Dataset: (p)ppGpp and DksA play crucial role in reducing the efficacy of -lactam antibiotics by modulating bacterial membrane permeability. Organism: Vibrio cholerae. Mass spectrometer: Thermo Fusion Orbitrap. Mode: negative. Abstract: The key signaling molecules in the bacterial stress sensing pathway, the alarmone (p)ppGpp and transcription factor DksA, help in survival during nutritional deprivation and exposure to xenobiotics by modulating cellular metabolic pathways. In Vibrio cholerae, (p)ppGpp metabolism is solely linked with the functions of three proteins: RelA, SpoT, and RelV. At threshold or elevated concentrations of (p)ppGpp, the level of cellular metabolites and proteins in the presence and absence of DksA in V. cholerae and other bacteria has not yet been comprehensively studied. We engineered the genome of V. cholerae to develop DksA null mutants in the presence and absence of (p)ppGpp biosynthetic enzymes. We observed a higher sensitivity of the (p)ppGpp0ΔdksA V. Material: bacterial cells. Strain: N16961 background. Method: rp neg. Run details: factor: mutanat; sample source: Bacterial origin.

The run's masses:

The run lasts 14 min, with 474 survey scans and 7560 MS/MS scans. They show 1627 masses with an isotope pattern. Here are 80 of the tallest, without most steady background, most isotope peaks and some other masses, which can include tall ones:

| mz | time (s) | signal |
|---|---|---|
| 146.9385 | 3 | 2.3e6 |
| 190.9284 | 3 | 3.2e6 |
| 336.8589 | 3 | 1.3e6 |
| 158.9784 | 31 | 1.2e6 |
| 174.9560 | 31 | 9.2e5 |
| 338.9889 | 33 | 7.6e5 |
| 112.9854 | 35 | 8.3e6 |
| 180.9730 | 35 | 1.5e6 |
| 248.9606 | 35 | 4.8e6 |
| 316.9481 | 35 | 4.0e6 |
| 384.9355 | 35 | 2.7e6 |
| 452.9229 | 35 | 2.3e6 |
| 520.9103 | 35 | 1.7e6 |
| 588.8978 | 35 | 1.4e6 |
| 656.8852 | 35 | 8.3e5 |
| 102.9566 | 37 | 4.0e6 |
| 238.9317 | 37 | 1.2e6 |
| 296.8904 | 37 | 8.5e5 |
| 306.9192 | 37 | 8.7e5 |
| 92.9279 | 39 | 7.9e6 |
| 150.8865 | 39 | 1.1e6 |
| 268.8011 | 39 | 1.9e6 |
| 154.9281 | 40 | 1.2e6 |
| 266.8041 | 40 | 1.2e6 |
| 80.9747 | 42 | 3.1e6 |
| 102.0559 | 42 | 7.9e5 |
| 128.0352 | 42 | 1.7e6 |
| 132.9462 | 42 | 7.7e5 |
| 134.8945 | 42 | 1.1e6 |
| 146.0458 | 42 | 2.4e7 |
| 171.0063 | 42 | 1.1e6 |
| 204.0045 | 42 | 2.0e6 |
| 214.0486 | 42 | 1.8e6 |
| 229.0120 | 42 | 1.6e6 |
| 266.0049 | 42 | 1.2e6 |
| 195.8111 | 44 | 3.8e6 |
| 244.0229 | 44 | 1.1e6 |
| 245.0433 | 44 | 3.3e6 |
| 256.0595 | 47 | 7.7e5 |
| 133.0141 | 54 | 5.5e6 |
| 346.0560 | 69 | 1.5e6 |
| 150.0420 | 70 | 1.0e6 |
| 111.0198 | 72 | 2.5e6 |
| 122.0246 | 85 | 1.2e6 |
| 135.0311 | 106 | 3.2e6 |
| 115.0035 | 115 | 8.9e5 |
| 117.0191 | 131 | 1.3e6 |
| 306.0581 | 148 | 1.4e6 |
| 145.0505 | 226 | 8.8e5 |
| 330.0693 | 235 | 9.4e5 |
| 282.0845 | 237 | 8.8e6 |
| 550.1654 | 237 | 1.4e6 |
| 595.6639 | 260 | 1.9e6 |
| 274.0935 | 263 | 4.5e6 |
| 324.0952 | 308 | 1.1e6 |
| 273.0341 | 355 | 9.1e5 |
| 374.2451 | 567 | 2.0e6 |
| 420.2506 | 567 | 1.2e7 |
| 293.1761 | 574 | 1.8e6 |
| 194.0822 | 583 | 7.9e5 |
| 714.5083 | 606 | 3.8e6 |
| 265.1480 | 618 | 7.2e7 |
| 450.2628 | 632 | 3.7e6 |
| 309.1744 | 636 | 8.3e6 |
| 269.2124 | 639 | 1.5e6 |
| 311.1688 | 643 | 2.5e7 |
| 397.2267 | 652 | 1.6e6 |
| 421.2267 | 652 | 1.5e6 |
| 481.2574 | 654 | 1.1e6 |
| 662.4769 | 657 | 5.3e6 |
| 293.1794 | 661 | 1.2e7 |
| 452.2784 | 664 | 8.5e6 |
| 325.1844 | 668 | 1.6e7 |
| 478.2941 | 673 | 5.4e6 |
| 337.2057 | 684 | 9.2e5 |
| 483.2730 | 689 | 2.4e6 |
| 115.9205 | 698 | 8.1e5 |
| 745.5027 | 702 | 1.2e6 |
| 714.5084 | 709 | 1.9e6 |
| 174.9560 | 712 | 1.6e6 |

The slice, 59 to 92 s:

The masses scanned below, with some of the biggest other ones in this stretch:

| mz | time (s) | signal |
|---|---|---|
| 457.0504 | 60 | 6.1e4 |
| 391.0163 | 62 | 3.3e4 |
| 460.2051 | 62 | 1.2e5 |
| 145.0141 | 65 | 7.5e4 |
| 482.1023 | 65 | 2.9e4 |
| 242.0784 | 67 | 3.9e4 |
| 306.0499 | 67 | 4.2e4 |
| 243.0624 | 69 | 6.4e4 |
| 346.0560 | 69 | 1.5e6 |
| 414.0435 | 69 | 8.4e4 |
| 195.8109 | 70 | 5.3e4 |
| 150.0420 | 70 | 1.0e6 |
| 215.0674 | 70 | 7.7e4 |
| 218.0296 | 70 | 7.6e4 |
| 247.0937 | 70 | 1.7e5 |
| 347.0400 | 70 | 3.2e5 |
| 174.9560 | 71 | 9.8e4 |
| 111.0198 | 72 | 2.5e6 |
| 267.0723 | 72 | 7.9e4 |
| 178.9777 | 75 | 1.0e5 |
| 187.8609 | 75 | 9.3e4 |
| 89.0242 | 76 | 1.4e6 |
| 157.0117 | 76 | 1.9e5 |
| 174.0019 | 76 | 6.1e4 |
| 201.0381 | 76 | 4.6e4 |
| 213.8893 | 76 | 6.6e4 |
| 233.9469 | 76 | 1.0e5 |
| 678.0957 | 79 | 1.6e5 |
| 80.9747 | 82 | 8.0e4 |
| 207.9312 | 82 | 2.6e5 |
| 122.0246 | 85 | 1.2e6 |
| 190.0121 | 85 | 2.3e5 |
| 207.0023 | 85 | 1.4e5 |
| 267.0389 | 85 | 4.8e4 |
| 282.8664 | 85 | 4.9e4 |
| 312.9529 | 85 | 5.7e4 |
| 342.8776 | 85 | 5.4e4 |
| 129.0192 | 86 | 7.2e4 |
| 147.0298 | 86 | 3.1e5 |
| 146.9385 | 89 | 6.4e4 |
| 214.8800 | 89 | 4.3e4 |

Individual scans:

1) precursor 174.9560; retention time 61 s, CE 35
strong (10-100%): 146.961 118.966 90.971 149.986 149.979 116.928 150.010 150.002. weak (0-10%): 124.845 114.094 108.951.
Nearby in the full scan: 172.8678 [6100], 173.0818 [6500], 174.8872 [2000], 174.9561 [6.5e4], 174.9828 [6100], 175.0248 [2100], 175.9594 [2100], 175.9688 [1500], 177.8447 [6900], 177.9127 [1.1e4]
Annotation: Likely calcium adduct ion: CaC3H3O6-.

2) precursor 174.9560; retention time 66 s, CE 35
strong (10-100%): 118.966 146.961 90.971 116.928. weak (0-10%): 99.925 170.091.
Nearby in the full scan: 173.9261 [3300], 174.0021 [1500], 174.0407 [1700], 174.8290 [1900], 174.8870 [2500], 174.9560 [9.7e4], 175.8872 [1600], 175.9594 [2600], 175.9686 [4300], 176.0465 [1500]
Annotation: Likely calcium adduct ion: CaC3H3O6-.

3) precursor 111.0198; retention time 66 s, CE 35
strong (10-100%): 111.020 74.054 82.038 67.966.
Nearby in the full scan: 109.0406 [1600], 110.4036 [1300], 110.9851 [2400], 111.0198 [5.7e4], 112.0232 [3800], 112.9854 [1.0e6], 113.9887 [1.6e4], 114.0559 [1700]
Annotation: Tentative composition C4H3N2O2-. This scan alone may not settle the call. Much of the strong signal is not assigned to this ion.

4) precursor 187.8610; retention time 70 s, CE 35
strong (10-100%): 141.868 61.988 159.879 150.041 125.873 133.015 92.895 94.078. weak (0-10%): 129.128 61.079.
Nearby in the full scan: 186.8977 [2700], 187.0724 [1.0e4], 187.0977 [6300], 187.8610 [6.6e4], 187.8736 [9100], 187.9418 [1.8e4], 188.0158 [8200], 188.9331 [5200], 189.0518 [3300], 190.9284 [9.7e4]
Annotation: Likely inorganic or metal-containing ion. This scan alone may not settle the call.

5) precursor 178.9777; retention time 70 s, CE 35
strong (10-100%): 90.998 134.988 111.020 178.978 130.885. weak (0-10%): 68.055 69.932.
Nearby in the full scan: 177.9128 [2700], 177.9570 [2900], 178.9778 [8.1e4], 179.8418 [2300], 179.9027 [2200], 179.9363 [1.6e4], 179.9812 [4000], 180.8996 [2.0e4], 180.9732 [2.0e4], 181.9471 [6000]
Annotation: Losses from the precursor: CO2 to 134.988. Formula: undetermined. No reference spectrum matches.

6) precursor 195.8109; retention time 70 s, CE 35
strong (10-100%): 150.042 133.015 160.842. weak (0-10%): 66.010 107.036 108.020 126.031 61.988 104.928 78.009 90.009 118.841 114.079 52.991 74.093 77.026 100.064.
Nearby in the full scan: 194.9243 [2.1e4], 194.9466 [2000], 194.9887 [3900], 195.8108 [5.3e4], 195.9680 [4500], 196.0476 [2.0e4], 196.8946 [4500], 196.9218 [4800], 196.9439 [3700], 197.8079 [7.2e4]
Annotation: Likely inorganic or metal-containing ion. This scan alone may not settle the call.

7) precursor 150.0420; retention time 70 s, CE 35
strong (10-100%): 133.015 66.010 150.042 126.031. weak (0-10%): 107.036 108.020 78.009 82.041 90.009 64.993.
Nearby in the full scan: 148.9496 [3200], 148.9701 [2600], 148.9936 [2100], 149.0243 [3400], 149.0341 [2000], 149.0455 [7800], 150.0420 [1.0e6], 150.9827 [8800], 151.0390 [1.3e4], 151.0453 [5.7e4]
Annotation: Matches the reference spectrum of guanine. Formula C5H5N5O, ion [M-H]-, structure Nc1nc2nc[nH]c2c(=O)[nH]1. Compound class: Organoheterocyclic compounds > Imidazopyrimidines.
Peak formulas, by exact mass: 150.042 = precursor; 108.020 = C4H2N3O- loss of CH2N2; 107.036 = C4H3N4- loss of HNCO; 90.009 = C4N3- loss of CH4N2O; 82.041 = C3H4N3- loss of C2N2O; 78.009 = C3N3- loss of C2H4N2O

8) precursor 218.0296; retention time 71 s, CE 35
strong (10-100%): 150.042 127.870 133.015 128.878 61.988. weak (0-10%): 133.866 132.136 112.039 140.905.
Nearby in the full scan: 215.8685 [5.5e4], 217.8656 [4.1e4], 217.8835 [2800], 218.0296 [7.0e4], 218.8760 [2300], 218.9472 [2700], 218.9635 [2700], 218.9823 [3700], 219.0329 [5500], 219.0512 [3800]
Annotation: Elutes with scan 7, and the two masses fit one molecule, C5H5N5O, as [M-H]- there and [M-H+HCOONa]- here. The ion is then C6H5N5NaO3-.
Peak formulas, by exact mass: 150.042 = C5H4N5O- loss of CHNaO2

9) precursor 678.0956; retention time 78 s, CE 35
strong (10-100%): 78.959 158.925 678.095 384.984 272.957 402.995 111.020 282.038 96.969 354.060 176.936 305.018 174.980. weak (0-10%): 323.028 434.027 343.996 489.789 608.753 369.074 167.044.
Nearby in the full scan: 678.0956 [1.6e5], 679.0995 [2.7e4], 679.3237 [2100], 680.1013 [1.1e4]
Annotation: Ion C20H30N3O19P2-, likely [M-H]- of C20H31N3O19P2; structure open. Class: Pyrimidine nucleotides.
Peak formulas, by exact mass: 678.095 = precursor; 434.027 = C18H13NO10P-; 369.074 = C16H18O8P-; 354.060 = C11H17NO10P-; 323.028 = C9H12N2O9P-; 305.018 = C9H10N2O8P-; 282.038 = C8H13NO8P-; 272.957 = C5H7O9P2-; 174.980 = C5H4O5P-; 111.020 = C4H3N2O2-; 96.969 = H2O4P-; 78.959 = O3P-
Candidates for C20H31N3O19P2 [M-H]-, with the chance of each: UDP-N-acetylmuramic acid, CC(=O)NC1C(OP(=O)(O)OP(=O)(O)OCC2OC(n3ccc(=O)[nH]c3=O)C(O)C2O)OC(CO)C(O)C1OC(C)C(=O)O, p=53%; CC(=O)NC1C(OP(=O)(O)OP(=O)(O)OCC2OC(n3ccc(=O)[nH]c3=O)C(O)C2O)OC(CO)C(O)C1OC(=O)CCO, p=7%; not listed, p=40%

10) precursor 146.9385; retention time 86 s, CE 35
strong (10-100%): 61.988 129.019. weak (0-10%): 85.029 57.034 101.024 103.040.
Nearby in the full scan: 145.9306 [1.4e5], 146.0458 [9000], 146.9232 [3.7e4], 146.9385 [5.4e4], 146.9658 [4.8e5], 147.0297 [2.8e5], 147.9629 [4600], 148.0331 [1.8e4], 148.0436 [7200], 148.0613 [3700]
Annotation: Formula: undetermined. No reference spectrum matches. The spectrum may be mixed.

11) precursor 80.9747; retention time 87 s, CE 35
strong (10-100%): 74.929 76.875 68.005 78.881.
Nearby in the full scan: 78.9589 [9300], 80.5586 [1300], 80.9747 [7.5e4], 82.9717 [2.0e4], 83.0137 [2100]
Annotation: Likely inorganic or metal-containing ion.

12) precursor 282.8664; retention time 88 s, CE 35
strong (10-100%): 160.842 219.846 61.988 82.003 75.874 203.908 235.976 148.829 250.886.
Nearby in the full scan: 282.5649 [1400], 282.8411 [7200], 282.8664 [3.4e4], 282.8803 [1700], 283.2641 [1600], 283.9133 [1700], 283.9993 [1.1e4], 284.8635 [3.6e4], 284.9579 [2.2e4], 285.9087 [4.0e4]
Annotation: Likely inorganic or metal-containing ion.

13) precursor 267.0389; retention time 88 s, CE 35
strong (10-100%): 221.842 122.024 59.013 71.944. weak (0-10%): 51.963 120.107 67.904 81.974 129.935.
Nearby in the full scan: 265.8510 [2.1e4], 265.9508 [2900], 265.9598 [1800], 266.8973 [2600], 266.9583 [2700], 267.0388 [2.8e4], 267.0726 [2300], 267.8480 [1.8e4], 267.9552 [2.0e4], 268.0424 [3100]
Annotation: Formula: undetermined. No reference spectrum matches.

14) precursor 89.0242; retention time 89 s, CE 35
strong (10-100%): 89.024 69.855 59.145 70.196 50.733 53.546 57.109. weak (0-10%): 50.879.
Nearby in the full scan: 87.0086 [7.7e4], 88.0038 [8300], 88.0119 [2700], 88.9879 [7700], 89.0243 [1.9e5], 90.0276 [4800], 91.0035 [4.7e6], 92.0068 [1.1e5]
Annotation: Ion formula C3H5O3-; adduct and structure open. This scan alone may not settle the call.

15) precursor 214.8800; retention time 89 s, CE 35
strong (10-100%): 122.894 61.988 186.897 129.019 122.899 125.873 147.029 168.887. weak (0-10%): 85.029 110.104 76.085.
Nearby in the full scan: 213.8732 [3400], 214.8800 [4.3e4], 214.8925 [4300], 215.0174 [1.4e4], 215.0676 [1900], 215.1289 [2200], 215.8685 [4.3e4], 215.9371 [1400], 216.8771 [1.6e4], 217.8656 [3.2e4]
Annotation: Likely inorganic or metal-containing ion. This scan alone may not settle the call.

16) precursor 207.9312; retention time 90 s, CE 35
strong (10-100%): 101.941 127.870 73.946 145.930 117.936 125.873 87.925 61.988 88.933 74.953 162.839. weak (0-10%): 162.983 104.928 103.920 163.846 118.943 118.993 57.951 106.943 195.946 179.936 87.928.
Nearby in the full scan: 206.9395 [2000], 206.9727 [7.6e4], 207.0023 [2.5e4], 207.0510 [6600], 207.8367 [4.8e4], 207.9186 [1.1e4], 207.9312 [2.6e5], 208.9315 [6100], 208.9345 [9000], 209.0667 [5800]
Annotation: Likely inorganic or metal-containing ion.

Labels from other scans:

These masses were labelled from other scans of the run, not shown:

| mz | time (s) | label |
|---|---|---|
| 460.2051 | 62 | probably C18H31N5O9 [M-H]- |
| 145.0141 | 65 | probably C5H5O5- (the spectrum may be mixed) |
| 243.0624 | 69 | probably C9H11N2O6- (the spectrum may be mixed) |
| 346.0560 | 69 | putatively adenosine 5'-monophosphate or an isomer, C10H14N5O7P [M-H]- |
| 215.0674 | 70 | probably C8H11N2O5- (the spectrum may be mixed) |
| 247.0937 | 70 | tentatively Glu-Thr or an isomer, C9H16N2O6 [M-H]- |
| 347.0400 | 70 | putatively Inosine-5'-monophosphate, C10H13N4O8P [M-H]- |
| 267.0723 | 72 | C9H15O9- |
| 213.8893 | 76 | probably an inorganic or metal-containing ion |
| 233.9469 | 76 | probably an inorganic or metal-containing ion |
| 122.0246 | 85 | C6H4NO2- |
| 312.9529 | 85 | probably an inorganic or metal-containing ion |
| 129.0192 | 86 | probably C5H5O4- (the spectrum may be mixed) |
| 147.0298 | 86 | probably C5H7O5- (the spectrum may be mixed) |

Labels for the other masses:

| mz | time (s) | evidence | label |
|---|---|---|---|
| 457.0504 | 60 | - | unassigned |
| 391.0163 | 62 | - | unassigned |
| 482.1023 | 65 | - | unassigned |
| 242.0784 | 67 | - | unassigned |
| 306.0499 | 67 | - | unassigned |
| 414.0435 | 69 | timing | probably [M-H+HCOONa]- of the molecule that gives 346.0560 (putatively adenosine 5'-monophosphate or an isomer) |
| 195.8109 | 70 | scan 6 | probably an inorganic or metal-containing ion |
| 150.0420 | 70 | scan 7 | putatively guanine, C5H5N5O [M-H]- |
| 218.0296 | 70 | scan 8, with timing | probably [M-H+HCOONa]- of the molecule that gives 150.0420 (putatively guanine) |
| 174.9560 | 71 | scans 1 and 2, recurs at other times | probably a calcium adduct ion (perhaps background, or a peak's tail) |
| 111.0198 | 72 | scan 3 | tentatively C4H3N2O2- (the spectrum may be mixed) |
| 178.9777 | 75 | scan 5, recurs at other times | unassigned (perhaps background, or a peak's tail) |
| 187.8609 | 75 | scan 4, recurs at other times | probably an inorganic or metal-containing ion (perhaps background, or a peak's tail) |
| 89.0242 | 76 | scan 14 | probably C3H5O3- |
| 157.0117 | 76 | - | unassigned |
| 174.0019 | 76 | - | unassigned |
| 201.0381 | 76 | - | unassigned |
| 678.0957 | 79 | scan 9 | probably C20H31N3O19P2 [M-H]- |
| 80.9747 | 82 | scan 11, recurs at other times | probably an inorganic or metal-containing ion (perhaps background, or a peak's tail) |
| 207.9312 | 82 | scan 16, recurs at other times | probably an inorganic or metal-containing ion (perhaps background, or a peak's tail) |
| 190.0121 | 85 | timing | probably [M-H+HCOONa]- of the molecule that gives 122.0246 (C6H5NO2) |
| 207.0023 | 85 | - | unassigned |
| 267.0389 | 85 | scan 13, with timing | probably [2M+Na-2H]- of the molecule that gives 122.0246 (C6H5NO2) |
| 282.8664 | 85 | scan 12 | probably an inorganic or metal-containing ion |
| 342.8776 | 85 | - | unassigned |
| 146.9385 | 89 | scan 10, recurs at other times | unassigned (perhaps background, or a peak's tail) |
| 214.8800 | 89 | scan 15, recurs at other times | probably an inorganic or metal-containing ion (perhaps background, or a peak's tail) |

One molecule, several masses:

- At 69 s, 2 masses probably come from one molecule, putatively adenosine 5'-monophosphate or an isomer (C10H14N5O7P): 346.0560 [M-H]- and 414.0435 [M-H+HCOONa]-.
- At 70 s, 2 masses probably come from one molecule, putatively guanine (C5H5N5O): 150.0420 [M-H]- and 218.0296 [M-H+HCOONa]-.
- At 85 s, 3 masses probably come from one molecule, C6H5NO2: 122.0246 [M-H]-, 190.0121 [M-H+HCOONa]- and 267.0389 [2M+Na-2H]-.